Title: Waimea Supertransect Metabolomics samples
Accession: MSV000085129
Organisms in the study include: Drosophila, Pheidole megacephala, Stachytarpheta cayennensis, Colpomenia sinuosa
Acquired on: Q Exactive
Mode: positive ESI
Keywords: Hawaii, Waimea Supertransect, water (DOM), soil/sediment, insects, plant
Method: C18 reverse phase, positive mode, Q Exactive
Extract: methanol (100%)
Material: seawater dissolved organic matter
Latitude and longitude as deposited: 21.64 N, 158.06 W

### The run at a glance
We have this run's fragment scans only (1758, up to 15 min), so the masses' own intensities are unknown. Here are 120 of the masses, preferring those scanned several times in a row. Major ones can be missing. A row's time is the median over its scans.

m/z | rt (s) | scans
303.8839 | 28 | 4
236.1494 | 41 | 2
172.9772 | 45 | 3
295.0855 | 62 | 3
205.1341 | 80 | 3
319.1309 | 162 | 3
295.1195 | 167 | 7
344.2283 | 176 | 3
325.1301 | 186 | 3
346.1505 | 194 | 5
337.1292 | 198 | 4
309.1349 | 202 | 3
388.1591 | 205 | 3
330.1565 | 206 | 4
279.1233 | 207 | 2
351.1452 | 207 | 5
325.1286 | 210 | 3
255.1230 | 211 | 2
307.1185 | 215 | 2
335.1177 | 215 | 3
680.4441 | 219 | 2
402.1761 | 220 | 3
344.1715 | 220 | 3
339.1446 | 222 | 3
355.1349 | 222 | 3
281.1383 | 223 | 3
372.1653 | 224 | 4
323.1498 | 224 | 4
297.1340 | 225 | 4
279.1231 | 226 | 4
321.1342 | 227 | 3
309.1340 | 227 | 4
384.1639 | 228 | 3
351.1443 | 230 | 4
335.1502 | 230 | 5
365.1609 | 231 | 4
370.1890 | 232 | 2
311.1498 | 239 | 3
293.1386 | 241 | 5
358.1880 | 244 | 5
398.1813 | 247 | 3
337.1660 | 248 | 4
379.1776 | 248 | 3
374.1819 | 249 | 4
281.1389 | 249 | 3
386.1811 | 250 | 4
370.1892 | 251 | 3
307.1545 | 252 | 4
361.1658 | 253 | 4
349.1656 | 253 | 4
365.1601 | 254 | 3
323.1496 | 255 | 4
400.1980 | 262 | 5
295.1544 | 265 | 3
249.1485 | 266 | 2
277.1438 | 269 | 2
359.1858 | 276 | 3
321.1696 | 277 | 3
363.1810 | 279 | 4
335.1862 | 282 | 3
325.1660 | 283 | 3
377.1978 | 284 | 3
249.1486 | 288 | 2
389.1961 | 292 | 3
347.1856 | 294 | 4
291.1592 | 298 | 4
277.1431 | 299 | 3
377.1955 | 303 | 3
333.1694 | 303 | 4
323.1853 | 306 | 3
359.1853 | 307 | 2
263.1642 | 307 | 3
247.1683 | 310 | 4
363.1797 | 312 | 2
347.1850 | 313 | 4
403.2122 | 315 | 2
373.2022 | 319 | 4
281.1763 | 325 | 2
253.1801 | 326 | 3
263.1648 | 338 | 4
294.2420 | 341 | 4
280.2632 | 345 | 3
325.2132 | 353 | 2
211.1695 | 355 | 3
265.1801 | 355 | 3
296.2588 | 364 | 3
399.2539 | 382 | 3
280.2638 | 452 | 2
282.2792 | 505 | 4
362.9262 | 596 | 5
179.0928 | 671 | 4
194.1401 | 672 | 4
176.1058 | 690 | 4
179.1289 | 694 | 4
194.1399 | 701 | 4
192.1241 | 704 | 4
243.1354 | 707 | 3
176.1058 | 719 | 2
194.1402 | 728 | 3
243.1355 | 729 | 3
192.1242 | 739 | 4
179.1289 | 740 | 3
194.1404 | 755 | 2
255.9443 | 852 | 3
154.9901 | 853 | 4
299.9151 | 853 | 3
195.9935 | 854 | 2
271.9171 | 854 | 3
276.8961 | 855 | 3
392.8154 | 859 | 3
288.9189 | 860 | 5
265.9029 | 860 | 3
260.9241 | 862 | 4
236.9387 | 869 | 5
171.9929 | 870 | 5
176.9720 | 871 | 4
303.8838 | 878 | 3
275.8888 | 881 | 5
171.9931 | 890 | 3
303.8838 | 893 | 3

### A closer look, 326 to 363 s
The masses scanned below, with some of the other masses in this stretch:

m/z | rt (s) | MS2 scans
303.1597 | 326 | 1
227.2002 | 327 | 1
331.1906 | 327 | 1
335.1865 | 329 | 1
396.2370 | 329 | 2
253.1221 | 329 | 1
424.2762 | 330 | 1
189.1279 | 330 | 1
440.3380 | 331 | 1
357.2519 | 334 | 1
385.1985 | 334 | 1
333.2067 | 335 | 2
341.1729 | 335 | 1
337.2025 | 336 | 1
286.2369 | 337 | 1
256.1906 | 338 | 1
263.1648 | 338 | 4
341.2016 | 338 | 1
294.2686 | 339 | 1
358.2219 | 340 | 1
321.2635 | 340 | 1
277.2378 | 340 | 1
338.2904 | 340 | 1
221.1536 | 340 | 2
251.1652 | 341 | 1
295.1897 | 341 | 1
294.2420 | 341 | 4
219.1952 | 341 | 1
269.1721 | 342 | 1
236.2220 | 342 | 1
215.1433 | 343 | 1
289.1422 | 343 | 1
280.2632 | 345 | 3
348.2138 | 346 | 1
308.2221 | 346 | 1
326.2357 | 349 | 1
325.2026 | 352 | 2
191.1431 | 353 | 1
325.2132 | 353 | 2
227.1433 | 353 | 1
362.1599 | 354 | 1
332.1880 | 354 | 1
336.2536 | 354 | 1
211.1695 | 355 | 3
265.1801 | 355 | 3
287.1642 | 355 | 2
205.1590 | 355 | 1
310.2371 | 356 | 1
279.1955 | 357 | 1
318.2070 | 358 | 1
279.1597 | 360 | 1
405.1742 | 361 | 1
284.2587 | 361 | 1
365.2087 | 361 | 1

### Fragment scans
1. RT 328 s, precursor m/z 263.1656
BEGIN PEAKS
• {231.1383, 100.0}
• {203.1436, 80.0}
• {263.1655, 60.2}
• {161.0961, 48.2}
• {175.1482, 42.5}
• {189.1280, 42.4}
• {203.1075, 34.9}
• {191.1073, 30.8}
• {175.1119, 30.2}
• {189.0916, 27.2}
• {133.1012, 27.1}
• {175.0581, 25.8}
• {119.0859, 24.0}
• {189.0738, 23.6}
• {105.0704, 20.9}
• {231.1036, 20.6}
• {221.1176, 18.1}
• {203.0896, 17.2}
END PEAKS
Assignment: Ion formula C16H23O3+; adduct and structure open. Estimated probability 1.00.
Fragment ions:
  105.0704 C8H9+
  119.0859 C9H11+
  133.1012 C10H13+
  161.0961 C11H13O+
  175.1119 C12H15O+ (C4H8O2 lost)
  175.1482 C13H19+ (C3H4O3 lost)
  189.0916 C12H13O2+ (C4H10O lost)
  189.1280 C13H17O+ (C3H6O2 lost)
  191.1073 C12H15O2+ (C4H8O lost)
  203.1075 C13H15O2+ (C3H8O lost)
  203.1436 C14H19O+ (C2H4O2 lost)
  221.1176 C13H17O3+ (C3H6 lost)
  231.1383 C15H19O2+ (CH4O lost)
  263.1655 C16H23O3+ precursor

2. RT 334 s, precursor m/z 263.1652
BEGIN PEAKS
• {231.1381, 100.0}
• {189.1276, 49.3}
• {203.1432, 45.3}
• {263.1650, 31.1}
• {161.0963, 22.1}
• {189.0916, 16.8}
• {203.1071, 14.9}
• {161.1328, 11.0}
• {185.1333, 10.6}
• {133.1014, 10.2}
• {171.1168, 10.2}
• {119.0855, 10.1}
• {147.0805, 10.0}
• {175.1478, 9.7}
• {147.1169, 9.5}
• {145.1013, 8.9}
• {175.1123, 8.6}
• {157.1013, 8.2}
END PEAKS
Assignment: Ion formula C16H23O3+; adduct and structure open. Estimated probability 1.00.
Fragment ions:
  119.0855 C9H11+
  133.1014 C10H13+
  145.1013 C11H13+
  147.0805 C10H11O+
  147.1169 C11H15+
  157.1013 C12H13+
  161.0963 C11H13O+
  161.1328 C12H17+
  171.1168 C13H15+ (C3H8O3 lost)
  175.1123 C12H15O+ (C4H8O2 lost)
  185.1333 C14H17+ (C2H6O3 lost)
  189.0916 C12H13O2+ (C4H10O lost)
  189.1276 C13H17O+ (C3H6O2 lost)
  203.1071 C13H15O2+ (C3H8O lost)
  203.1432 C14H19O+ (C2H4O2 lost)
  231.1381 C15H19O2+ (CH4O lost)
  263.1650 C16H23O3+ precursor

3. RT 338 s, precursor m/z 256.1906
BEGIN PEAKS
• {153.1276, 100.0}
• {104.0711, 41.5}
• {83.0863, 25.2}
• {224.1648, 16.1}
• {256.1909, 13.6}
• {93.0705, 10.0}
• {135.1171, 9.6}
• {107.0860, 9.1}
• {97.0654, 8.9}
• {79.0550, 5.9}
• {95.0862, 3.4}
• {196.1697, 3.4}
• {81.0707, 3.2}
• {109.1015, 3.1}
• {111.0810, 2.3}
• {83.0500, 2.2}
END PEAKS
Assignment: Ion C14H26NO3+, likely [M+H]+ of C14H25NO3; structure open. Estimated probability 0.92. Class: Carboxylic acids and derivatives.
Fragment ions:
  79.0550 C6H7+
  83.0863 C6H11+
  93.0705 C7H9+
  97.0654 C6H9O+
  104.0711 C4H10NO2+
  107.0860 C8H11+
  135.1171 C10H15+
  153.1276 C10H17O+
  224.1648 C13H22NO2+ (CH4O lost)
  256.1909 C14H26NO3+ precursor
Candidates for C14H25NO3 [M+H]+, with the chance of each:
  CCCCCCCC=CC(=O)NC(C)C(=O)OC (in silico) 15%
  none of these 85%

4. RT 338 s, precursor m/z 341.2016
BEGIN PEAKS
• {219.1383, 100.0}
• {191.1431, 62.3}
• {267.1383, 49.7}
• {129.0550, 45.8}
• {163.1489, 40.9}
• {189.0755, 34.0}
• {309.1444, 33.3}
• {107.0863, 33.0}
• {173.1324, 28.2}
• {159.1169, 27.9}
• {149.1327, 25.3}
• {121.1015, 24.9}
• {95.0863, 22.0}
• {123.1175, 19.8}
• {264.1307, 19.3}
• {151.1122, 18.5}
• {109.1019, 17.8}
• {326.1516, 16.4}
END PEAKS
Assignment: By mass alone: 173.1324 C13H17+, 163.1489 C12H19+, 159.1169 C12H15+, 149.1327 C11H17+, 129.0550 C6H9O3+, 123.1175 C9H15+, 121.1015 C9H13+, 109.1019 C8H13+, 107.0863 C8H11+, 95.0863 C7H11+.

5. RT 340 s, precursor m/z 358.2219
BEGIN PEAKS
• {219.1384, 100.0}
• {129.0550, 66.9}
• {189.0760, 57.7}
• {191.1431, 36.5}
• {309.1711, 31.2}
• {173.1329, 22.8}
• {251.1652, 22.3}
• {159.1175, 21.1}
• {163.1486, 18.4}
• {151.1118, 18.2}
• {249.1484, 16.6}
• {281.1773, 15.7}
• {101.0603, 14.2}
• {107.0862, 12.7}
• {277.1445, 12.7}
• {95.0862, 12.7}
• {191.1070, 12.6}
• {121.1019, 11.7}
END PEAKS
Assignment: Tentative composition C18H32NO6+. This ion alone may not settle the call. Estimated probability 0.64.
Fragment ions:
  95.0862 C7H11+
  101.0603 C5H9O2+
  107.0862 C8H11+
  121.1019 C9H13+
  129.0550 C6H9O3+
  151.1118 C10H15O+
  159.1175 C12H15+
  163.1486 C12H19+
  173.1329 C13H17+
  189.0760 C8H13O5+
  191.1070 C12H15O2+
  191.1431 C13H19O+
  249.1484 C15H21O3+
  251.1652 C15H23O3+
  277.1445 C16H21O4+
  281.1773 C16H25O4+ (C2H7NO2 lost)
  309.1711 C17H25O5+

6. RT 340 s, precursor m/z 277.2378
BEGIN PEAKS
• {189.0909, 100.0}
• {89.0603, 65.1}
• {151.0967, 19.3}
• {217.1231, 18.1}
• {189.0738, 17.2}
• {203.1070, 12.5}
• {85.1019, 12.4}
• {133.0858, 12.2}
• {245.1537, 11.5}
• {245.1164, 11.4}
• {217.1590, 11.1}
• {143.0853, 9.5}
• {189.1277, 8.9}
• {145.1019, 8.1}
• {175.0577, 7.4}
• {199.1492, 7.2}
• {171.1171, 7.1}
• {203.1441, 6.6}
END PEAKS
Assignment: Ion formula C15H33O4+; adduct and structure open. Much of the strong signal is not assigned to this ion.

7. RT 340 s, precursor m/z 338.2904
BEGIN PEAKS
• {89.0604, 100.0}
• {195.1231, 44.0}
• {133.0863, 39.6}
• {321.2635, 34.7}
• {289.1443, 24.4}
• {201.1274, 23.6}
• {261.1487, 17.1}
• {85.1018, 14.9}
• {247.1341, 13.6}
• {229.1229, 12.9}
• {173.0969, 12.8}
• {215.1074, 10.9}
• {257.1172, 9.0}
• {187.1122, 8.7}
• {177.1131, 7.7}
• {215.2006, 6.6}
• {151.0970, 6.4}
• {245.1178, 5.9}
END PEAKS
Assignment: [M+NH4]+ of C17H36O5; a weak lead is 2-[2-[2-(2-nonoxyethoxy)ethoxy]ethoxy]ethanol, CCCCCCCCCOCCOCCOCCOCCO or something close to it. Estimated probability 0.51.
Fragment ions:
  85.1018 C6H13+
  151.0970 C6H15O4+
  195.1231 C8H19O5+
  321.2635 C17H37O5+ (NH3 lost)
Candidates for C17H36O5 [M+NH4]+, with the chance of each:
  2-[2-[2-(2-nonoxyethoxy)ethoxy]ethoxy]ethanol, CCCCCCCCCOCCOCCOCCOCCO 34%
  none of these 66%

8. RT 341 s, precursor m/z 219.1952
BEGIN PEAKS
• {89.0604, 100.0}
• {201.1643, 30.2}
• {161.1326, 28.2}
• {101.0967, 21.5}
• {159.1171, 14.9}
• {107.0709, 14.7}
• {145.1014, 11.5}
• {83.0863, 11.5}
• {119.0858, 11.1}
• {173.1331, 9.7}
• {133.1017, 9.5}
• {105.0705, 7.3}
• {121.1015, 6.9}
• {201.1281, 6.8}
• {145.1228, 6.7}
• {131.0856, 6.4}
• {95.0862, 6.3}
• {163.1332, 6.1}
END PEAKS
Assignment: [M+H]+ of C12H26O3; a weak lead is 1-[2-(2-butoxyethoxy)ethoxy]butane, CCCCOCCOCCOCCCC or something close to it. Estimated probability 0.50. Class: Organooxygen compounds.
Fragment ions:
  83.0863 C6H11+
  95.0862 C7H11+
  101.0967 C6H13O+
  107.0709 C4H11O3+
  121.1015 C9H13+
  145.1228 C8H17O2+ (C4H10O lost)
  163.1332 C8H19O3+ (C4H8 lost)

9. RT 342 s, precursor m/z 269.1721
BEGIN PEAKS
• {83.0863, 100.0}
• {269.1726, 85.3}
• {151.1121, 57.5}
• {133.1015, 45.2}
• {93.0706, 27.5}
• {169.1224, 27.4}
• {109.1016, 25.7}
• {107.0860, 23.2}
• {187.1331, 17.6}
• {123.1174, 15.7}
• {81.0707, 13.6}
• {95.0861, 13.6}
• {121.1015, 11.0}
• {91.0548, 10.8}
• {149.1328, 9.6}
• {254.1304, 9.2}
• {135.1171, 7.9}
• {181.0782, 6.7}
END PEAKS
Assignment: Ion C13H26NaO4+, likely [M+Na]+ of C13H26O4; structure open. This ion alone may not settle the call. Estimated probability 0.86.
Fragment ions:
  81.0707 C6H9+
  83.0863 C6H11+
  91.0548 C7H7+
  93.0706 C7H9+
  95.0861 C7H11+
  107.0860 C8H11+
  109.1016 C8H13+
  121.1015 C9H13+
  123.1174 C9H15+
  133.1015 C10H13+
  135.1171 C10H15+
  149.1328 C11H17+
  151.1121 C10H15O+
  169.1224 C10H17O2+
  187.1331 C10H19O3+ (C3H7NaO lost)
  269.1726 C13H26NaO4+ precursor

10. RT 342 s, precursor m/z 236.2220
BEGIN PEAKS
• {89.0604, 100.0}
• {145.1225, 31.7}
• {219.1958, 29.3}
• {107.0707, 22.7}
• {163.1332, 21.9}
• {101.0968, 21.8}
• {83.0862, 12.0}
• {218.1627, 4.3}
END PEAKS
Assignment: Comes out with scan 8, and the two masses fit one molecule, C12H26O3, as [M+H]+ there and [M+NH4]+ here. Likely 1-[2-(2-butoxyethoxy)ethoxy]butane, CCCCOCCOCCOCCCC (C12H26O3, [M+NH4]+). Estimated probability 0.80. Class: Organooxygen compounds.
Fragment ions:
  83.0862 C6H11+
  101.0968 C6H13O+
  107.0707 C4H11O3+
  163.1332 C8H19O3+ (C4H11N lost)
  219.1958 C12H27O3+ (NH3 lost)
Candidates for C12H26O3 [M+NH4]+, with the chance of each:
  1-[2-(2-butoxyethoxy)ethoxy]butane, CCCCOCCOCCOCCCC 80%
  none of these 20%

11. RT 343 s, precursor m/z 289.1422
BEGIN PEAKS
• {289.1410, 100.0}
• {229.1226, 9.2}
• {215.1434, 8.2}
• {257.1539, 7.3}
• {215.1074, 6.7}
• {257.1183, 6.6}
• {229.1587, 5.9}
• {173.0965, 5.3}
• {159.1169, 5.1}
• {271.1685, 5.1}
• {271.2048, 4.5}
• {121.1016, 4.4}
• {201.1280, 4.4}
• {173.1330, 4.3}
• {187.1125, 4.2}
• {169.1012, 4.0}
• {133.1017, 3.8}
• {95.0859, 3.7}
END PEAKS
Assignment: Tentative composition C15H22NaO4+. A better scan would help confirm this. Estimated probability 0.87.
Fragment ions:
  95.0859 C7H11+
  121.1016 C9H13+
  133.1017 C10H13+
  159.1169 C12H15+
  169.1012 C13H13+
  173.0965 C12H13O+
  173.1330 C13H17+
  187.1125 C13H15O+
  201.1280 C14H17O+
  215.1074 C14H15O2+
  215.1434 C15H19O+
  229.1226 C15H17O2+
  289.1410 C15H22NaO4+ precursor

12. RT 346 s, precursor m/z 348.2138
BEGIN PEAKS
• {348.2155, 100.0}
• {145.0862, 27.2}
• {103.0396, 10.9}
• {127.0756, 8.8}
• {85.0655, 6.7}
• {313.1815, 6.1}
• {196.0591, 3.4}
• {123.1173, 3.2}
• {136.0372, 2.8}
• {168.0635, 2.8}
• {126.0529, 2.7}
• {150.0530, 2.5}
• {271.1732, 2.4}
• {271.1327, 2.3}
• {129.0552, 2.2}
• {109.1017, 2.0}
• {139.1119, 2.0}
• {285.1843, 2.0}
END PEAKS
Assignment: Tentative composition C18H31NNaO4+. This ion alone may not settle the call. Estimated probability 0.72.
Fragment ions:
  85.0655 C5H9O+
  103.0396 C4H7O3+
  109.1017 C8H13+
  123.1173 C9H15+
  126.0529 C4H9NNaO2+
  127.0756 C7H11O2+
  129.0552 C6H9O3+
  136.0372 C5H7NNaO2+
  139.1119 C9H15O+
  145.0862 C7H13O3+
  150.0530 C6H9NNaO2+
  168.0635 C6H11NNaO3+
  196.0591 C7H11NNaO4+
  285.1843 C17H26NaO2+ (CH5NO2 lost)
  348.2155 C18H31NNaO4+ precursor

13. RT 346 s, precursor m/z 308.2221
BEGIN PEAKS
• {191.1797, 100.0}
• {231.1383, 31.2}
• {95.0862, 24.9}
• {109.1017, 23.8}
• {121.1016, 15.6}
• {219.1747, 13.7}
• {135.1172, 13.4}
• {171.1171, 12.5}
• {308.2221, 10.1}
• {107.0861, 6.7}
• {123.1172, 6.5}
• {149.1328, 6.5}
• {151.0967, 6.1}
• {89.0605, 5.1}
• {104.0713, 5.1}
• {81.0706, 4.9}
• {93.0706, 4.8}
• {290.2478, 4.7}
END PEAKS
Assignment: Ion formula C18H30NO3+; adduct and structure open. Estimated probability 0.99.
Fragment ions:
  81.0706 C6H9+
  93.0706 C7H9+
  95.0862 C7H11+
  104.0713 C4H10NO2+
  107.0861 C8H11+
  109.1017 C8H13+
  121.1016 C9H13+
  123.1172 C9H15+
  135.1172 C10H15+
  149.1328 C11H17+
  191.1797 C14H23+
  219.1747 C15H23O+ (C3H7NO2 lost)
  231.1383 C15H19O2+
  308.2221 C18H30NO3+ precursor

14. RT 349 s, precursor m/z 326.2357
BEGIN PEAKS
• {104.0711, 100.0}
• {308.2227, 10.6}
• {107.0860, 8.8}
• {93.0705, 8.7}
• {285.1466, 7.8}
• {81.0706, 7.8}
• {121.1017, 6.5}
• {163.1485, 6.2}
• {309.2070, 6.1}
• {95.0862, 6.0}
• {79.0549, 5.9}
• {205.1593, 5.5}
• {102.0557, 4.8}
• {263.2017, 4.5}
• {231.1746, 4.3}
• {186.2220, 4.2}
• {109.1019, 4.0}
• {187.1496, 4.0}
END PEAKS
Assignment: Tentative composition C18H32NO4+. Estimated probability 0.78.
Fragment ions:
  79.0549 C6H7+
  81.0706 C6H9+
  93.0705 C7H9+
  95.0862 C7H11+
  102.0557 C4H8NO2+
  104.0711 C4H10NO2+
  107.0860 C8H11+
  109.1019 C8H13+
  121.1017 C9H13+
  163.1485 C12H19+
  186.2220 C12H28N+
  205.1593 C14H21O+
  231.1746 C16H23O+
  263.2017 C17H27O2+ (CH5NO2 lost)
  308.2227 C18H30NO3+ (H2O lost)
  309.2070 C18H29O4+ (NH3 lost)

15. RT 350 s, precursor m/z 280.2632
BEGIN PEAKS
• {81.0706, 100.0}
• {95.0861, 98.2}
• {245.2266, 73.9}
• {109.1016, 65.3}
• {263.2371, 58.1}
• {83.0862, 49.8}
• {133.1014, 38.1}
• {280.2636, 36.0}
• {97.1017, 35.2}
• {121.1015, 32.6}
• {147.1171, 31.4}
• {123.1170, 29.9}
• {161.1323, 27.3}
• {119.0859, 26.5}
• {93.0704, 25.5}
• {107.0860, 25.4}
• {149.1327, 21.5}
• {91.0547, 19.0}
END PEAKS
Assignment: Probably FA 18:2 amide, C18H33NO, as [M+H]+. Estimated probability 0.79.
Fragment ions:
  81.0706 C6H9+
  83.0862 C6H11+
  91.0547 C7H7+
  93.0704 C7H9+
  95.0861 C7H11+
  97.1017 C7H13+
  107.0860 C8H11+
  109.1016 C8H13+
  119.0859 C9H11+
  121.1015 C9H13+
  123.1170 C9H15+
  133.1014 C10H13+
  147.1171 C11H15+
  149.1327 C11H17+
  245.2266 C18H29+ (H2O + NH3 lost)
  263.2371 C18H31O+ (NH3 lost)
  280.2636 C18H34NO+ precursor

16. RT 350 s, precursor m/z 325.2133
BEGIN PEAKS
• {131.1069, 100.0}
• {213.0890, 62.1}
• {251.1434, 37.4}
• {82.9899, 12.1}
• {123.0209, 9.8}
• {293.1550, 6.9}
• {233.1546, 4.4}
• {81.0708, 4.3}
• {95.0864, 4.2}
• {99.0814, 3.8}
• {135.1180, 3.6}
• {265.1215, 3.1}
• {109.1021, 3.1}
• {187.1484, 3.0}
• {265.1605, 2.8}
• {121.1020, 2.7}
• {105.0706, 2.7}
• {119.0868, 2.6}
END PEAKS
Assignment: Tentative composition C15H34O5P+. Estimated probability 0.78.
Fragment ions:
  81.0708 C6H9+
  82.9899 H4O3P+
  95.0864 C7H11+
  123.0209 C3H8O3P+
  131.1069 C7H15O2+
  213.0890 C7H18O5P+

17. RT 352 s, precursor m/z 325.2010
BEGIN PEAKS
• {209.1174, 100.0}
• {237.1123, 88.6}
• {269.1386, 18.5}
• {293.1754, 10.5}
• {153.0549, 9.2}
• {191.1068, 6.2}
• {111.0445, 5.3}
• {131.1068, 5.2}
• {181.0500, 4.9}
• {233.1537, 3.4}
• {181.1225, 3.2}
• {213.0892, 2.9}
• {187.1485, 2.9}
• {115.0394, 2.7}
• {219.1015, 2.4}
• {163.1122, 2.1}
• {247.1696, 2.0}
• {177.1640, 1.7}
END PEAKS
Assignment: Ion C18H29O5+, likely [M+H]+ of C18H28O5; structure open. Estimated probability 0.83.
Fragment ions:
  111.0445 C6H7O2+
  131.1068 C7H15O2+
  153.0549 C8H9O3+
  181.0500 C9H9O4+
  191.1068 C12H15O2+
  209.1174 C12H17O3+
  237.1123 C13H17O4+ (C5H12O lost)
  269.1386 C14H21O5+ (C4H8 lost)
  293.1754 C17H25O4+ (CH4O lost)

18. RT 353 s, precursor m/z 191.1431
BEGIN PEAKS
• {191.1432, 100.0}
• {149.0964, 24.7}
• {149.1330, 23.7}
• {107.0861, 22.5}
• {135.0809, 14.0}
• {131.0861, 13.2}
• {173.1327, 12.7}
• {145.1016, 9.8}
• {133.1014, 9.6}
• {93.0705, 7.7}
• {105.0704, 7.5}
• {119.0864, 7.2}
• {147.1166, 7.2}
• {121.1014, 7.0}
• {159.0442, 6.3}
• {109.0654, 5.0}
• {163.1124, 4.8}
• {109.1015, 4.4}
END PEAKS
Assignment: Ion formula C13H19O+; adduct and structure open. Estimated probability 1.00.
Fragment ions:
  93.0705 C7H9+ (C6H10O lost)
  105.0704 C8H9+ (C5H10O lost)
  107.0861 C8H11+ (C5H8O lost)
  109.0654 C7H9O+ (C6H10 lost)
  109.1015 C8H13+ (C5H6O lost)
  119.0864 C9H11+ (C4H8O lost)
  121.1014 C9H13+ (C4H6O lost)
  131.0861 C10H11+ (C3H8O lost)
  133.1014 C10H13+ (C3H6O lost)
  135.0809 C9H11O+ (C4H8 lost)
  145.1016 C11H13+ (C2H6O lost)
  147.1166 C11H15+ (C2H4O lost)
  149.0964 C10H13O+ (C3H6 lost)
  149.1330 C11H17+ (C2H2O lost)
  163.1124 C11H15O+ (C2H4 lost)
  173.1327 C13H17+ (H2O lost)
  191.1432 C13H19O+ precursor

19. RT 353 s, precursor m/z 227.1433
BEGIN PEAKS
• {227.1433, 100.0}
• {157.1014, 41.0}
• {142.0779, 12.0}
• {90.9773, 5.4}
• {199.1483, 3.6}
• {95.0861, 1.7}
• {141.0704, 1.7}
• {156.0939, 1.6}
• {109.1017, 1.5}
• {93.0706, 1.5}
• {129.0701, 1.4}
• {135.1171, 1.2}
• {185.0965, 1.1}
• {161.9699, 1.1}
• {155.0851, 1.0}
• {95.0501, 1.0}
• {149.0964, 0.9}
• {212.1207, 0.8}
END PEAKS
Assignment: Ion formula C16H19O+; adduct and structure open. Estimated probability 1.00.
Fragment ions:
  95.0861 C7H11+
  141.0704 C11H9+ (C5H10O lost)
  142.0779 C11H10+•
  157.1014 C12H13+ (C4H6O lost)
  199.1483 C15H19+ (CO lost)
  227.1433 C16H19O+ precursor

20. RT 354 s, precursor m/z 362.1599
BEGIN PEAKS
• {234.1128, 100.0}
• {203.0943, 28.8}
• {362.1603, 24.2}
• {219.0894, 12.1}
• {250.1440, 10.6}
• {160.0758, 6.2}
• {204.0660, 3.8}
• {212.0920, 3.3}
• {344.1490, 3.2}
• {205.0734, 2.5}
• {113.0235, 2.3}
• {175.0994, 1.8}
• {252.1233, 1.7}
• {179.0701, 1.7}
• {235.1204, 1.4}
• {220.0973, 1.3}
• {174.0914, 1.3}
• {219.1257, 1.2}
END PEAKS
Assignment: Ion C19H24NO6+, likely [M+H]+ of C19H23NO6; structure open. Estimated probability 0.86.
Fragment ions:
  160.0758 C10H10NO+
  203.0943 C12H13NO2+•
  219.0894 C12H13NO3+•
  234.1128 C13H16NO3+
  250.1440 C14H20NO3+
  362.1603 C19H24NO6+ precursor

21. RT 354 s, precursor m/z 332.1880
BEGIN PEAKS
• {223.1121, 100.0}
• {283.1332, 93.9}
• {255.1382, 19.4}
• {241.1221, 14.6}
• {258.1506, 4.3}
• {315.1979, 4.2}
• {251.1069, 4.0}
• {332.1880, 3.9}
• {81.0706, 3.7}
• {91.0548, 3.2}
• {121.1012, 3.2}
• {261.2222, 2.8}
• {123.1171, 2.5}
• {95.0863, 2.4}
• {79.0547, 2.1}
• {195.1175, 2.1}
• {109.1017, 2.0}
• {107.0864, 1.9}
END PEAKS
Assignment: Ion C19H26NO4+, likely [M+NH4]+ of C19H22O4; structure open. Estimated probability 0.98.
Fragment ions:
  223.1121 C16H15O+
  251.1069 C17H15O2+
  255.1382 C17H19O2+ (C2H7NO2 lost)
  258.1506 C16H20NO2+ (C3H6O2 lost)
  283.1332 C18H19O3+
  332.1880 C19H26NO4+ precursor

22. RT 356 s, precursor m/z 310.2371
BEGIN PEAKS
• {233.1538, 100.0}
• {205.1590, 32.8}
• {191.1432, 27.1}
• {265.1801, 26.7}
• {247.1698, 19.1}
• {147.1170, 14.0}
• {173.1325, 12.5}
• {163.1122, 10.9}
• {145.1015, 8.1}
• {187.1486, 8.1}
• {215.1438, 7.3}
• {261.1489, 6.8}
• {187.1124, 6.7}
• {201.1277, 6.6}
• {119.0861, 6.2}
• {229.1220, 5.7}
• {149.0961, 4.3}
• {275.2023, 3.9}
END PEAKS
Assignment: Ion formula C18H32NO3+; adduct and structure open. Estimated probability 0.99.
Fragment ions:
  119.0861 C9H11+
  145.1015 C11H13+
  147.1170 C11H15+
  149.0961 C10H13O+
  163.1122 C11H15O+
  191.1432 C13H19O+
  205.1590 C14H21O+
  215.1438 C15H19O+
  233.1538 C15H21O2+
  247.1698 C16H23O2+
  265.1801 C16H25O3+ (C2H7N lost)

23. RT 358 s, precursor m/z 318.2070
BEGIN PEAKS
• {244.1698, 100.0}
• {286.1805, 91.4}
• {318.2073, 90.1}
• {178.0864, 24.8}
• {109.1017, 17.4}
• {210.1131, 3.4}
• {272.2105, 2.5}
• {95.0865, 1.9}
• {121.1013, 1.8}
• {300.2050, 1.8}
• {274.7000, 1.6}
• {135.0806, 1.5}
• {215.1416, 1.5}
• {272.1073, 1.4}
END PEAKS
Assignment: Tentative composition C19H28NO3+. This ion alone may not settle the call. Estimated probability 0.57.
Fragment ions:
  109.1017 C8H13+
  178.0864 C10H12NO2+
  244.1698 C16H22NO+ (C3H6O2 lost)
  286.1805 C18H24NO2+ (CH4O lost)
  318.2073 C19H28NO3+ precursor

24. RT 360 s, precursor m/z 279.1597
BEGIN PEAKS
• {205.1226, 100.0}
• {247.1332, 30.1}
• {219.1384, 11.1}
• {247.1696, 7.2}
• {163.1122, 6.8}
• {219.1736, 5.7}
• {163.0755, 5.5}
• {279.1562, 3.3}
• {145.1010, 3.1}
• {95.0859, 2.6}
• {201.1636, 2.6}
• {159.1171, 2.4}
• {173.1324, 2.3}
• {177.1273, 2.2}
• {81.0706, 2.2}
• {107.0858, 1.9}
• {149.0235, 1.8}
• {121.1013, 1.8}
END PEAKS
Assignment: Ion C16H23O4+, likely [M+H]+ of C16H22O4; structure open. Estimated probability 0.90.
Fragment ions:
  163.0755 C10H11O2+
  163.1122 C11H15O+
  205.1226 C13H17O2+ (C3H6O2 lost)
  219.1384 C14H19O2+ (C2H4O2 lost)
  247.1332 C15H19O3+ (CH4O lost)

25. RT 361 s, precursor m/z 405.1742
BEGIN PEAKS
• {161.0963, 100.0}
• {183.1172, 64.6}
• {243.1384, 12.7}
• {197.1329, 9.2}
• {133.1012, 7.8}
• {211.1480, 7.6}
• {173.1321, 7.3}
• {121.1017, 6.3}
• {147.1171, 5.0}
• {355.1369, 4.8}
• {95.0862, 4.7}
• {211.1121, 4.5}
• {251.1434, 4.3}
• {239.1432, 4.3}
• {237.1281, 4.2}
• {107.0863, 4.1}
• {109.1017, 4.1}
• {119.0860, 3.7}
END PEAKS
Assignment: Ranked ion formulas (unconfirmed): C20H26FN4O2S+, score 0.61; C18H29O10+, score 0.23; C23H25N4OS+, score 0.14. Top candidate: [M+H]+ of C20H25FN4O2S. Under C20H26FN4O2S+: assigned product ions: 251.1434 C18H19O+, 243.1384 C16H19O2+, 239.1432 C17H19O+, 237.1281 C17H17O+, 211.1480 C16H19+, 211.1121 C15H15O+, 197.1329 C15H17+, 183.1172 C14H15+, 161.0963 C11H13O+, 147.1171 C11H15+, 133.1012 C10H13+, 121.1017 C9H13+, 109.1017 C8H13+, 95.0862 C7H11+.

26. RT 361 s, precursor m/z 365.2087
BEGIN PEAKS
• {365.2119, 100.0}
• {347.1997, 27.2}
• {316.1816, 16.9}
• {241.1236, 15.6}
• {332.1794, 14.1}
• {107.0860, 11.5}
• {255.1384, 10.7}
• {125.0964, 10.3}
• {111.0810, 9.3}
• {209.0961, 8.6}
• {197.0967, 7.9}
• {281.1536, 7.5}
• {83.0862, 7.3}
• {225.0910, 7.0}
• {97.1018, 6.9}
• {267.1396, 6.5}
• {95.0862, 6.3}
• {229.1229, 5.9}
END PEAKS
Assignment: Tentative composition C24H29O3+. Estimated probability 0.61.
Fragment ions:
  83.0862 C6H11+
  95.0862 C7H11+
  97.1018 C7H13+
  107.0860 C8H11+
  111.0810 C7H11O+
  125.0964 C8H13O+
  197.0967 C14H13O+
  209.0961 C15H13O+
  225.0910 C15H13O2+
  229.1229 C15H17O2+
  241.1236 C16H17O2+
  255.1384 C17H19O2+
  267.1396 C18H19O2+ (C6H10O lost)
  281.1536 C19H21O2+ (C5H8O lost)
  332.1794 C23H24O2+•
  365.2119 C24H29O3+ precursor

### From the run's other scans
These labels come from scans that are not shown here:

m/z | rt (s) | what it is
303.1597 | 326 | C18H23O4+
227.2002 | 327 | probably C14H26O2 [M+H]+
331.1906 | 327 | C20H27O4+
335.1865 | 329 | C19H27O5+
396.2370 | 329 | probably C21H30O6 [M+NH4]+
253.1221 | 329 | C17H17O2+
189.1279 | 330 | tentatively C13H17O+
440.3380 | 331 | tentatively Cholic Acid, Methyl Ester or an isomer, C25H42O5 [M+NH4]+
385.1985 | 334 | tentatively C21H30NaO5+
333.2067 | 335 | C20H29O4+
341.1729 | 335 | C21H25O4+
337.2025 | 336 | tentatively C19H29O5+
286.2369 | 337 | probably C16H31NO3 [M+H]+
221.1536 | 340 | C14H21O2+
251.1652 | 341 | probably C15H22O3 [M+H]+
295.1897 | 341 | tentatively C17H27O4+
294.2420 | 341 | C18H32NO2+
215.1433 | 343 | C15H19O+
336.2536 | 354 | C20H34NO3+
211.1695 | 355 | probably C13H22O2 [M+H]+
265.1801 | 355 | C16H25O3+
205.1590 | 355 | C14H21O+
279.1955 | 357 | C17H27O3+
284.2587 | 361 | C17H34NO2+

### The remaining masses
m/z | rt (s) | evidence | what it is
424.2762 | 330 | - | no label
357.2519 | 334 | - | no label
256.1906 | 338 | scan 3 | probably C14H25NO3 [M+H]+
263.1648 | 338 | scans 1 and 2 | C16H23O3+
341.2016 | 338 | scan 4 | no label
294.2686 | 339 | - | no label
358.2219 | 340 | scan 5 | tentatively C18H32NO6+
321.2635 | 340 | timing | probably [M+H]+ of the molecule that gives 338.2904 (C17H36O5), usually a lab contaminant
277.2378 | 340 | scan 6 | probably C15H33O4+ (the spectrum may be mixed)
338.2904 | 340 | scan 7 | tentatively 2-[2-[2-(2-nonoxyethoxy)ethoxy]ethoxy]ethanol or an isomer, C17H36O5 [M+NH4]+, usually a lab contaminant
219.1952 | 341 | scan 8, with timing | probably [M+H]+ of the molecule that gives 236.2220 (likely 1-[2-(2-butoxyethoxy)ethoxy]butane), usually a lab contaminant
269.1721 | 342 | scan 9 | probably C13H26O4 [M+Na]+
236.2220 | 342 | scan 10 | likely 1-[2-(2-butoxyethoxy)ethoxy]butane, C12H26O3 [M+NH4]+, usually a lab contaminant
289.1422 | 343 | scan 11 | tentatively C15H22NaO4+
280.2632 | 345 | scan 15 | likely FA 18:2 amide, C18H33NO [M+H]+
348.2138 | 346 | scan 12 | tentatively C18H31NNaO4+
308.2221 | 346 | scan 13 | C18H30NO3+
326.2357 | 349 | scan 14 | tentatively C18H32NO4+
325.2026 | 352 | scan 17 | probably C18H28O5 [M+H]+
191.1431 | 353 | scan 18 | C13H19O+
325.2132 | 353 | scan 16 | tentatively C15H34O5P+
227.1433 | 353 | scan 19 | C16H19O+
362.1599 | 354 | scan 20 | probably C19H23NO6 [M+H]+
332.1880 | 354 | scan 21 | probably C19H22O4 [M+NH4]+
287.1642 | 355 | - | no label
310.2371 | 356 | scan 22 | C18H32NO3+
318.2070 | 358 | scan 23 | tentatively C19H28NO3+
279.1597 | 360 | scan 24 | probably C16H22O4 [M+H]+
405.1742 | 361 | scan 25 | no label
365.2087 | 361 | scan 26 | tentatively C24H29O3+

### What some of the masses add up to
- At 340 s, 2 masses probably come from one molecule, tentatively 2-[2-[2-(2-nonoxyethoxy)ethoxy]ethoxy]ethanol or an isomer (C17H36O5), usually a lab contaminant: 338.2904 [M+NH4]+ and 321.2635 [M+H]+.
- At 342 s, 2 masses probably come from one molecule, likely 1-[2-(2-butoxyethoxy)ethoxy]butane (C12H26O3), usually a lab contaminant: 236.2220 [M+NH4]+ and 219.1952 [M+H]+.